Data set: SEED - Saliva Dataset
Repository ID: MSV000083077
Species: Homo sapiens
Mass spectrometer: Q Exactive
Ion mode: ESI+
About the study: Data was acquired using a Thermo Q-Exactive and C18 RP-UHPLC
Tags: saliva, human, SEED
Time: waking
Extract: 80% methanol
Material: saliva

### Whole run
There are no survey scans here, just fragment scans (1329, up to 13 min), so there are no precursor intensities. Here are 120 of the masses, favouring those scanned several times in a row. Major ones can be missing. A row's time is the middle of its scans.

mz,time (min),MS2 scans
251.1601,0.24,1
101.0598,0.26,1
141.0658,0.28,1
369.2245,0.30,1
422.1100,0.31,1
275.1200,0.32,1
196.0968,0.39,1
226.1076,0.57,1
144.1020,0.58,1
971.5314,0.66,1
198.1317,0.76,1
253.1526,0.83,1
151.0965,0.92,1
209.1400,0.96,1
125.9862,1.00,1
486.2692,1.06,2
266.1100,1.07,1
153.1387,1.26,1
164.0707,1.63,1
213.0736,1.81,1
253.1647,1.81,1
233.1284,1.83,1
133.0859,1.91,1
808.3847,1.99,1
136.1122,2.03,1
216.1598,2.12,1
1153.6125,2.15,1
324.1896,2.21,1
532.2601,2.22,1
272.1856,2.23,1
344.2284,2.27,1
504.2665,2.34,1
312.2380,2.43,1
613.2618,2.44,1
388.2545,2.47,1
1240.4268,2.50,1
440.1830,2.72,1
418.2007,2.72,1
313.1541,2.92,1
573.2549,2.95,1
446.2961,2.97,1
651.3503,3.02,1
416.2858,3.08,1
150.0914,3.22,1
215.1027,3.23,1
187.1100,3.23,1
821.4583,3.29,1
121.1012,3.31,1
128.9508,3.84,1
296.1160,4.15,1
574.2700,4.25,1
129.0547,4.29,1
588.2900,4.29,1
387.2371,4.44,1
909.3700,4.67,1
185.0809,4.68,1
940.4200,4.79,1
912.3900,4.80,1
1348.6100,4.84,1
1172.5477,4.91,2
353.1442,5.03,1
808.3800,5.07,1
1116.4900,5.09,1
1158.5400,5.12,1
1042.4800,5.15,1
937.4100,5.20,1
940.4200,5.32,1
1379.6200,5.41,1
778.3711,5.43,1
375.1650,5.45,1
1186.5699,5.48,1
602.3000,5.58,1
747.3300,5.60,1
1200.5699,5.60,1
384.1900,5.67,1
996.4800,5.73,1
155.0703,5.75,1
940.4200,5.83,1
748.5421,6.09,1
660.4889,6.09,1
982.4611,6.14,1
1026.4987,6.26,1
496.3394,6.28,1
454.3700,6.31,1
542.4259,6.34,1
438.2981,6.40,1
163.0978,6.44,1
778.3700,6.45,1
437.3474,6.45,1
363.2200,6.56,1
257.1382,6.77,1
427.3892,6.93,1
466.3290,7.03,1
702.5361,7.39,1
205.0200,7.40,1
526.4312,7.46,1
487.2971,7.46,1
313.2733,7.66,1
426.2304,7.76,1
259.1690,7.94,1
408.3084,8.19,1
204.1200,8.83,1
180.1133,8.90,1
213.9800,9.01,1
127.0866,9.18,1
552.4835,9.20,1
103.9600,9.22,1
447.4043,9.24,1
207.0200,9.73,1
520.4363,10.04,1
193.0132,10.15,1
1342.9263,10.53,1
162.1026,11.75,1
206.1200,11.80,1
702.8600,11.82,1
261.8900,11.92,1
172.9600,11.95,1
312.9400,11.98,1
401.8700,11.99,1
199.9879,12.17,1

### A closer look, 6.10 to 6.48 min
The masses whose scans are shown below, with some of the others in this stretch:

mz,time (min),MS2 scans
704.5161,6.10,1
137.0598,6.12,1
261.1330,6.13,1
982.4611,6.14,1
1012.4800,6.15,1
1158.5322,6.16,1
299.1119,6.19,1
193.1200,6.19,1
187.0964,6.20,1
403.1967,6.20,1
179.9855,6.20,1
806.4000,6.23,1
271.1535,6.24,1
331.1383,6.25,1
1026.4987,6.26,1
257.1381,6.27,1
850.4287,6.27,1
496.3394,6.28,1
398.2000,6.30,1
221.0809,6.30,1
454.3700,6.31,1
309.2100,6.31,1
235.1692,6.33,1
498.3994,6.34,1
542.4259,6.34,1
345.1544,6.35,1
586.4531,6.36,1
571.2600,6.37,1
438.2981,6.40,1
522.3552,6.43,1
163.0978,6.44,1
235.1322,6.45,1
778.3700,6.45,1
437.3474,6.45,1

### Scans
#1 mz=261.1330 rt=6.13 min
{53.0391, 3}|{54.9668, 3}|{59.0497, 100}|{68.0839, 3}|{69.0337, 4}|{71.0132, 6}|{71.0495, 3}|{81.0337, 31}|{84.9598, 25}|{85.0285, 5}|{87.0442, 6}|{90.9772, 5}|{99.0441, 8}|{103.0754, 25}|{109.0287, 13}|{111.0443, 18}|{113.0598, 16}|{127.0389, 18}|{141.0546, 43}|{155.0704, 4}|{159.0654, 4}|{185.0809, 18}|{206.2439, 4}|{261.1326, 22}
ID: Ion formula probably C12H21O6+.
Peak assignments: m/z 59.0497 C3H7O+; m/z 69.0337 C4H5O+; m/z 71.0132 C3H3O2+; m/z 81.0337 C5H5O+; m/z 85.0285 C4H5O2+; m/z 87.0442 C4H7O2+; m/z 99.0441 C5H7O2+; m/z 103.0754 C5H11O2+; m/z 109.0287 C6H5O2+; m/z 111.0443 C6H7O2+; m/z 113.0598 C6H9O2+; m/z 127.0389 C6H7O3+; m/z 141.0546 C7H9O3+; m/z 155.0704 C8H11O3+; m/z 185.0809 C9H13O4+; m/z 261.1326 C12H21O6+ precursor

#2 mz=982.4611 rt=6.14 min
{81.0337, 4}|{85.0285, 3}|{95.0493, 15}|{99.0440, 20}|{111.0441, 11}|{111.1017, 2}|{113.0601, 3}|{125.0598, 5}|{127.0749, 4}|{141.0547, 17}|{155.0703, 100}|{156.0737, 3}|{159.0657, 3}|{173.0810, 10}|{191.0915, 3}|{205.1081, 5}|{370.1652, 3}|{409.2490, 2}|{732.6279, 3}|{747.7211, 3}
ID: Fragments with one fitting formula: 173.0810 C8H13O4+, 155.0703 C8H11O3+, 141.0547 C7H9O3+, 111.0441 C6H7O2+, 99.0440 C5H7O2+, 95.0493 C6H7O+.

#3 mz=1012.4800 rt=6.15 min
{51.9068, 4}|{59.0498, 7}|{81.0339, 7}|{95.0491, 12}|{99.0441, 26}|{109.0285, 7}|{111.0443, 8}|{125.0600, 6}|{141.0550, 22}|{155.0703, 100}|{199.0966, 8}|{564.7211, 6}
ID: Fragments with one fitting formula: 155.0703 C8H11O3+, 141.0550 C7H9O3+, 125.0600 C7H9O2+, 111.0443 C6H7O2+, 109.0285 C6H5O2+, 99.0441 C5H7O2+, 95.0491 C6H7O+, 81.0339 C5H5O+.

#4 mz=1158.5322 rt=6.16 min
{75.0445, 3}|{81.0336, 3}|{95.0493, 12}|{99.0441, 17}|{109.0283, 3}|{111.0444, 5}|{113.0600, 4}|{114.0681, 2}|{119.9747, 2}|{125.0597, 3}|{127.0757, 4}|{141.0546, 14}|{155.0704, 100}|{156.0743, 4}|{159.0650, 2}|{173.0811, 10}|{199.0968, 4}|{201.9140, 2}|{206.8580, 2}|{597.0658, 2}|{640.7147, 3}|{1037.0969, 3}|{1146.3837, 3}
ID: Ion formula probably C48H88NO30+.
Peak assignments: m/z 95.0493 C6H7O+; m/z 99.0441 C5H7O2+; m/z 111.0444 C6H7O2+; m/z 127.0757 C7H11O2+; m/z 141.0546 C7H9O3+; m/z 155.0704 C8H11O3+; m/z 173.0811 C8H13O4+

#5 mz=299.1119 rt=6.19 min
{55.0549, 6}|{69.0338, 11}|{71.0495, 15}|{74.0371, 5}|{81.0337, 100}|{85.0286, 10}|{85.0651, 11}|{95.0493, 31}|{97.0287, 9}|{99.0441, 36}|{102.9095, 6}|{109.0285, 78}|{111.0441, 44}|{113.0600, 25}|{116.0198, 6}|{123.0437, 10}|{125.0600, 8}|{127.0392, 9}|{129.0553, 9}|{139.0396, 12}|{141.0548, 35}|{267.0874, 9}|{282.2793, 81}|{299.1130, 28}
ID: Ion formula probably C14H19O7+.
Peak assignments: m/z 55.0549 C4H7+; m/z 69.0338 C4H5O+; m/z 71.0495 C4H7O+; m/z 81.0337 C5H5O+; m/z 85.0286 C4H5O2+; m/z 85.0651 C5H9O+; m/z 95.0493 C6H7O+; m/z 97.0287 C5H5O2+; m/z 99.0441 C5H7O2+; m/z 109.0285 C6H5O2+; m/z 111.0441 C6H7O2+; m/z 113.0600 C6H9O2+; m/z 123.0437 C7H7O2+; m/z 125.0600 C7H9O2+; m/z 127.0392 C6H7O3+; m/z 129.0553 C6H9O3+; m/z 139.0396 C7H7O3+; m/z 141.0548 C7H9O3+; m/z 267.0874 C13H15O6+; m/z 299.1130 C14H19O7+ precursor

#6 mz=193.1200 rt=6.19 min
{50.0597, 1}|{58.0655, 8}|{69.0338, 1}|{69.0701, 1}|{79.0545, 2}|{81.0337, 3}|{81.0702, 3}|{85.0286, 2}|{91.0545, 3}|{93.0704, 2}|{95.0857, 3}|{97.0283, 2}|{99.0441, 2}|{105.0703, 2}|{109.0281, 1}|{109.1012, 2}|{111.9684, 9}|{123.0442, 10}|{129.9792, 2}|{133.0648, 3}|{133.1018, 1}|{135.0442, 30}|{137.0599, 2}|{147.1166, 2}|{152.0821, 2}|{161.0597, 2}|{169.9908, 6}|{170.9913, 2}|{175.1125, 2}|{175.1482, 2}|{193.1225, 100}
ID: Ion C12H17O2+, likely [M+H]+ of C12H16O2; structure open.
Peak assignments: m/z 69.0338 C4H5O+; m/z 69.0701 C5H9+; m/z 79.0545 C6H7+; m/z 81.0337 C5H5O+; m/z 81.0702 C6H9+; m/z 85.0286 C4H5O2+; m/z 91.0545 C7H7+; m/z 93.0704 C7H9+; m/z 95.0857 C7H11+; m/z 97.0283 C5H5O2+; m/z 99.0441 C5H7O2+; m/z 105.0703 C8H9+; m/z 109.0281 C6H5O2+; m/z 109.1012 C8H13+; m/z 123.0442 C7H7O2+; m/z 133.0648 C9H9O+; m/z 133.1018 C10H13+; m/z 135.0442 C8H7O2+; m/z 137.0599 C8H9O2+; m/z 147.1166 C11H15+; m/z 175.1125 C12H15O+; m/z 193.1225 C12H17O2+ precursor

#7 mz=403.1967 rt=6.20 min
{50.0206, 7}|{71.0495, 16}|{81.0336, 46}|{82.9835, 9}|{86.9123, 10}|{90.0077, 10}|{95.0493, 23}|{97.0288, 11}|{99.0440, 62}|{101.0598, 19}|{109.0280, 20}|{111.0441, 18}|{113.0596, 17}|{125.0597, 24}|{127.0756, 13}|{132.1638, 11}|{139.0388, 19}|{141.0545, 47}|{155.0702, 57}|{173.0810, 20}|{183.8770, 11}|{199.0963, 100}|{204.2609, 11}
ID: Candidate ion formulas, none certain: C19H31O9+ 0.80. Top candidate: [M+H]+ of C19H30O9. Under C19H31O9+: assigned product ions: 199.0963 C10H15O4+, 173.0810 C8H13O4+, 155.0702 C8H11O3+, 141.0545 C7H9O3+, 139.0388 C7H7O3+, 127.0756 C7H11O2+, 125.0597 C7H9O2+, 113.0596 C6H9O2+, 111.0441 C6H7O2+, 109.0280 C6H5O2+, 101.0598 C5H9O2+, 99.0440 C5H7O2+, 97.0288 C5H5O2+, 95.0493 C6H7O+, 81.0336 C5H5O+, 71.0495 C4H7O+.

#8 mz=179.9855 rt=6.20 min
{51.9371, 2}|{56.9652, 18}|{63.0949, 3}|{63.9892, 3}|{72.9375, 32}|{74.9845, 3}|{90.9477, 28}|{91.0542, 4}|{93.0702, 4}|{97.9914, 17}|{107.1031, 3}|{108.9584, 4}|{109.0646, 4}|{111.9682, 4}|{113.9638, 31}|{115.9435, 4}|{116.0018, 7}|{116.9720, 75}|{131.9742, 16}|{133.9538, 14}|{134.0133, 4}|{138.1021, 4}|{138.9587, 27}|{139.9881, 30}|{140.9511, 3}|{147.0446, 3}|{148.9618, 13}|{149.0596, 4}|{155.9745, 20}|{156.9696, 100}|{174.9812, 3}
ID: Likely iron adduct ion: FeC5H6N3O+.

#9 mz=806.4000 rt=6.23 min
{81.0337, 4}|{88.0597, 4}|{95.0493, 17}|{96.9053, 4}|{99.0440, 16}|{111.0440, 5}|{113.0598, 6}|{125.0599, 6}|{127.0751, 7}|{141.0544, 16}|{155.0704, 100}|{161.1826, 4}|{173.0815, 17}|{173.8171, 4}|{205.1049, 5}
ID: Ion formula probably C34H64NO20+. This ion alone may not settle the call.
Peak assignments: m/z 81.0337 C5H5O+; m/z 95.0493 C6H7O+; m/z 99.0440 C5H7O2+; m/z 111.0440 C6H7O2+; m/z 113.0598 C6H9O2+; m/z 125.0599 C7H9O2+; m/z 127.0751 C7H11O2+; m/z 141.0544 C7H9O3+; m/z 155.0704 C8H11O3+; m/z 173.0815 C8H13O4+

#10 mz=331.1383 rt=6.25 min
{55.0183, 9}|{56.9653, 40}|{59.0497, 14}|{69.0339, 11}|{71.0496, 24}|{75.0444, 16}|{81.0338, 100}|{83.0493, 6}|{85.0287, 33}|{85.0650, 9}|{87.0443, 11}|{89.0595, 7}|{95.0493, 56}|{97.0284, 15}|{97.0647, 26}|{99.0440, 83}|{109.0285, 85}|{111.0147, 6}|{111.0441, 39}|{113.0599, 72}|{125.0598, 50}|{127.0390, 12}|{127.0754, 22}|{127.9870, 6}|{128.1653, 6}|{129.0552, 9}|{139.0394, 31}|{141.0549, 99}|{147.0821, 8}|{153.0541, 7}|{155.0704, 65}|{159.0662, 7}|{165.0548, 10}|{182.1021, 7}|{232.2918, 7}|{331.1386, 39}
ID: Ion formula probably C15H23O8+.
Peak assignments: m/z 55.0183 C3H3O+; m/z 59.0497 C3H7O+; m/z 69.0339 C4H5O+; m/z 71.0496 C4H7O+; m/z 75.0444 C3H7O2+; m/z 81.0338 C5H5O+; m/z 83.0493 C5H7O+; m/z 85.0287 C4H5O2+; m/z 85.0650 C5H9O+; m/z 87.0443 C4H7O2+; m/z 89.0595 C4H9O2+; m/z 95.0493 C6H7O+; m/z 97.0284 C5H5O2+; m/z 97.0647 C6H9O+; m/z 99.0440 C5H7O2+; m/z 109.0285 C6H5O2+; m/z 111.0441 C6H7O2+; m/z 113.0599 C6H9O2+; m/z 125.0598 C7H9O2+; m/z 127.0390 C6H7O3+; m/z 127.0754 C7H11O2+; m/z 129.0552 C6H9O3+; m/z 139.0394 C7H7O3+; m/z 141.0549 C7H9O3+; m/z 153.0541 C8H9O3+; m/z 155.0704 C8H11O3+; m/z 159.0662 C7H11O4+; m/z 165.0548 C9H9O3+; m/z 331.1386 C15H23O8+ precursor

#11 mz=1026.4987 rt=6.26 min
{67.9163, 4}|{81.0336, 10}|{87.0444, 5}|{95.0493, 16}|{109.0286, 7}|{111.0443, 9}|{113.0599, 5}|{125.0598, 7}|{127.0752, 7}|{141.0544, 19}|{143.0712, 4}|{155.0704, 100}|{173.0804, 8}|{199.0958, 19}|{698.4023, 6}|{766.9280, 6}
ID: Fragments with one fitting formula: 155.0704 C8H11O3+, 141.0544 C7H9O3+, 127.0752 C7H11O2+, 125.0598 C7H9O2+, 111.0443 C6H7O2+, 109.0286 C6H5O2+, 95.0493 C6H7O+, 81.0336 C5H5O+.

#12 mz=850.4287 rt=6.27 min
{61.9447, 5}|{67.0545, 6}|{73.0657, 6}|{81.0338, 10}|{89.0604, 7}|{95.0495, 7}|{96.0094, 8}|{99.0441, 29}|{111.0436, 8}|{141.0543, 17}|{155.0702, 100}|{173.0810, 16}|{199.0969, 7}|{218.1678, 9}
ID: Fragments with one fitting formula: 173.0810 C8H13O4+, 155.0702 C8H11O3+, 141.0543 C7H9O3+, 99.0441 C5H7O2+, 95.0495 C6H7O+, 89.0604 C4H9O2+, 81.0338 C5H5O+, 67.0545 C5H7+.

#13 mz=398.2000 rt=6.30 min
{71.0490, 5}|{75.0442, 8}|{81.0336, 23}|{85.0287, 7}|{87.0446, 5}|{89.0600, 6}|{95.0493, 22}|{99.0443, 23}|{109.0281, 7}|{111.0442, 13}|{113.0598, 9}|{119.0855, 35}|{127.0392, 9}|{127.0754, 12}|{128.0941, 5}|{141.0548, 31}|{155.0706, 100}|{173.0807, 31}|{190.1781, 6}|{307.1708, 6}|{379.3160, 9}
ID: Ion C16H32NO10+, likely [M+NH4]+ of C16H28O10; structure open.
Peak assignments: m/z 71.0490 C4H7O+; m/z 75.0442 C3H7O2+; m/z 81.0336 C5H5O+; m/z 85.0287 C4H5O2+; m/z 87.0446 C4H7O2+; m/z 89.0600 C4H9O2+; m/z 95.0493 C6H7O+; m/z 99.0443 C5H7O2+; m/z 109.0281 C6H5O2+; m/z 111.0442 C6H7O2+; m/z 113.0598 C6H9O2+; m/z 119.0855 C9H11+; m/z 127.0392 C6H7O3+; m/z 127.0754 C7H11O2+; m/z 141.0548 C7H9O3+; m/z 155.0706 C8H11O3+; m/z 173.0807 C8H13O4+

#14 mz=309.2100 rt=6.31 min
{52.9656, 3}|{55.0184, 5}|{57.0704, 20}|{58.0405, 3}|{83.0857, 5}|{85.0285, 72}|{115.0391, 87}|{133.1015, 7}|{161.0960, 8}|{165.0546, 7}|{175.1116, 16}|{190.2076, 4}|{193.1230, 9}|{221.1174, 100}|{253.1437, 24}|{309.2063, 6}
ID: Fragments with one fitting formula: 133.1015 C10H13+, 85.0285 C4H5O2+, 83.0857 C6H11+, 57.0704 C4H9+.

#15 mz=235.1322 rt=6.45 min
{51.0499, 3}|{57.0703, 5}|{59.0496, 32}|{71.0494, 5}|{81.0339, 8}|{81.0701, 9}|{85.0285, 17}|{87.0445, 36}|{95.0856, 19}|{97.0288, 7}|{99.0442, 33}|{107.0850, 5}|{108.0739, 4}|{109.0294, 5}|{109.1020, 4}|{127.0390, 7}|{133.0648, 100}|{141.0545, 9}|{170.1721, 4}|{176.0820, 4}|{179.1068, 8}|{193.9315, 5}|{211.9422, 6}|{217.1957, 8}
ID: Ion C14H19O3+, likely [M+H]+ of C14H18O3; structure open.
Peak assignments: m/z 57.0703 C4H9+; m/z 59.0496 C3H7O+; m/z 71.0494 C4H7O+; m/z 81.0339 C5H5O+; m/z 81.0701 C6H9+; m/z 85.0285 C4H5O2+; m/z 87.0445 C4H7O2+; m/z 95.0856 C7H11+; m/z 97.0288 C5H5O2+; m/z 99.0442 C5H7O2+; m/z 107.0850 C8H11+; m/z 109.0294 C6H5O2+; m/z 109.1020 C8H13+; m/z 127.0390 C6H7O3+; m/z 133.0648 C9H9O+; m/z 141.0545 C7H9O3+; m/z 179.1068 C11H15O2+

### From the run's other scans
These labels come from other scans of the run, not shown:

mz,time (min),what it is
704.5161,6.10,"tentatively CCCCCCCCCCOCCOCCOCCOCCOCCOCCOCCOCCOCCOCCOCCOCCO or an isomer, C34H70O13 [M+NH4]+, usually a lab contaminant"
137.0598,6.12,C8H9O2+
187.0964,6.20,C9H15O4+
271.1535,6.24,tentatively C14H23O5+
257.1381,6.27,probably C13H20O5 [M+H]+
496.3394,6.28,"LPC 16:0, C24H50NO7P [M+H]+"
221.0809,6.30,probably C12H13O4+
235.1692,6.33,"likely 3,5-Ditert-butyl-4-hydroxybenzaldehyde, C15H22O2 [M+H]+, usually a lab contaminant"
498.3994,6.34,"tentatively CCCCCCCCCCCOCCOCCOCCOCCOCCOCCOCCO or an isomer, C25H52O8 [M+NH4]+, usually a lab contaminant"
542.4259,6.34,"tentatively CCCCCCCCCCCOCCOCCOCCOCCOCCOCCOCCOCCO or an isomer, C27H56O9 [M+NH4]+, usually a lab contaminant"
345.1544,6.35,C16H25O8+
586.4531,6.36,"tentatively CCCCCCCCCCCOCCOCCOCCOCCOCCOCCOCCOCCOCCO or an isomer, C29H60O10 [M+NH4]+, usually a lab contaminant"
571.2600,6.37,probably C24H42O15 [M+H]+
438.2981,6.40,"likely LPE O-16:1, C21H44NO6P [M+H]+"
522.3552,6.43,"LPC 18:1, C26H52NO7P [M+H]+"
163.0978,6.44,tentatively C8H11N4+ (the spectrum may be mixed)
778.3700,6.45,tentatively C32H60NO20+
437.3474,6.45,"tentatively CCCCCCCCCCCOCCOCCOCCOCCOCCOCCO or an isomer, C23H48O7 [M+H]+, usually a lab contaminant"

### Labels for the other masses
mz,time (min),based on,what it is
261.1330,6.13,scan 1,tentatively C12H21O6+
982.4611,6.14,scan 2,unassigned
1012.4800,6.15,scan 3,unassigned
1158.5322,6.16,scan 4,tentatively C48H88NO30+
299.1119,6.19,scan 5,tentatively C14H19O7+
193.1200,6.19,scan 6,probably C12H16O2 [M+H]+
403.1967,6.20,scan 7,unassigned
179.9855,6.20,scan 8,probably an iron adduct ion
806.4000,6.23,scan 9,tentatively C34H64NO20+
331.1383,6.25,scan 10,tentatively C15H23O8+
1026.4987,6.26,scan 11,unassigned
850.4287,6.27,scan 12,unassigned
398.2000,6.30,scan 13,probably C16H28O10 [M+NH4]+
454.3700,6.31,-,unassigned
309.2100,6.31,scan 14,unassigned
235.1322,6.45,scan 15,probably C14H18O3 [M+H]+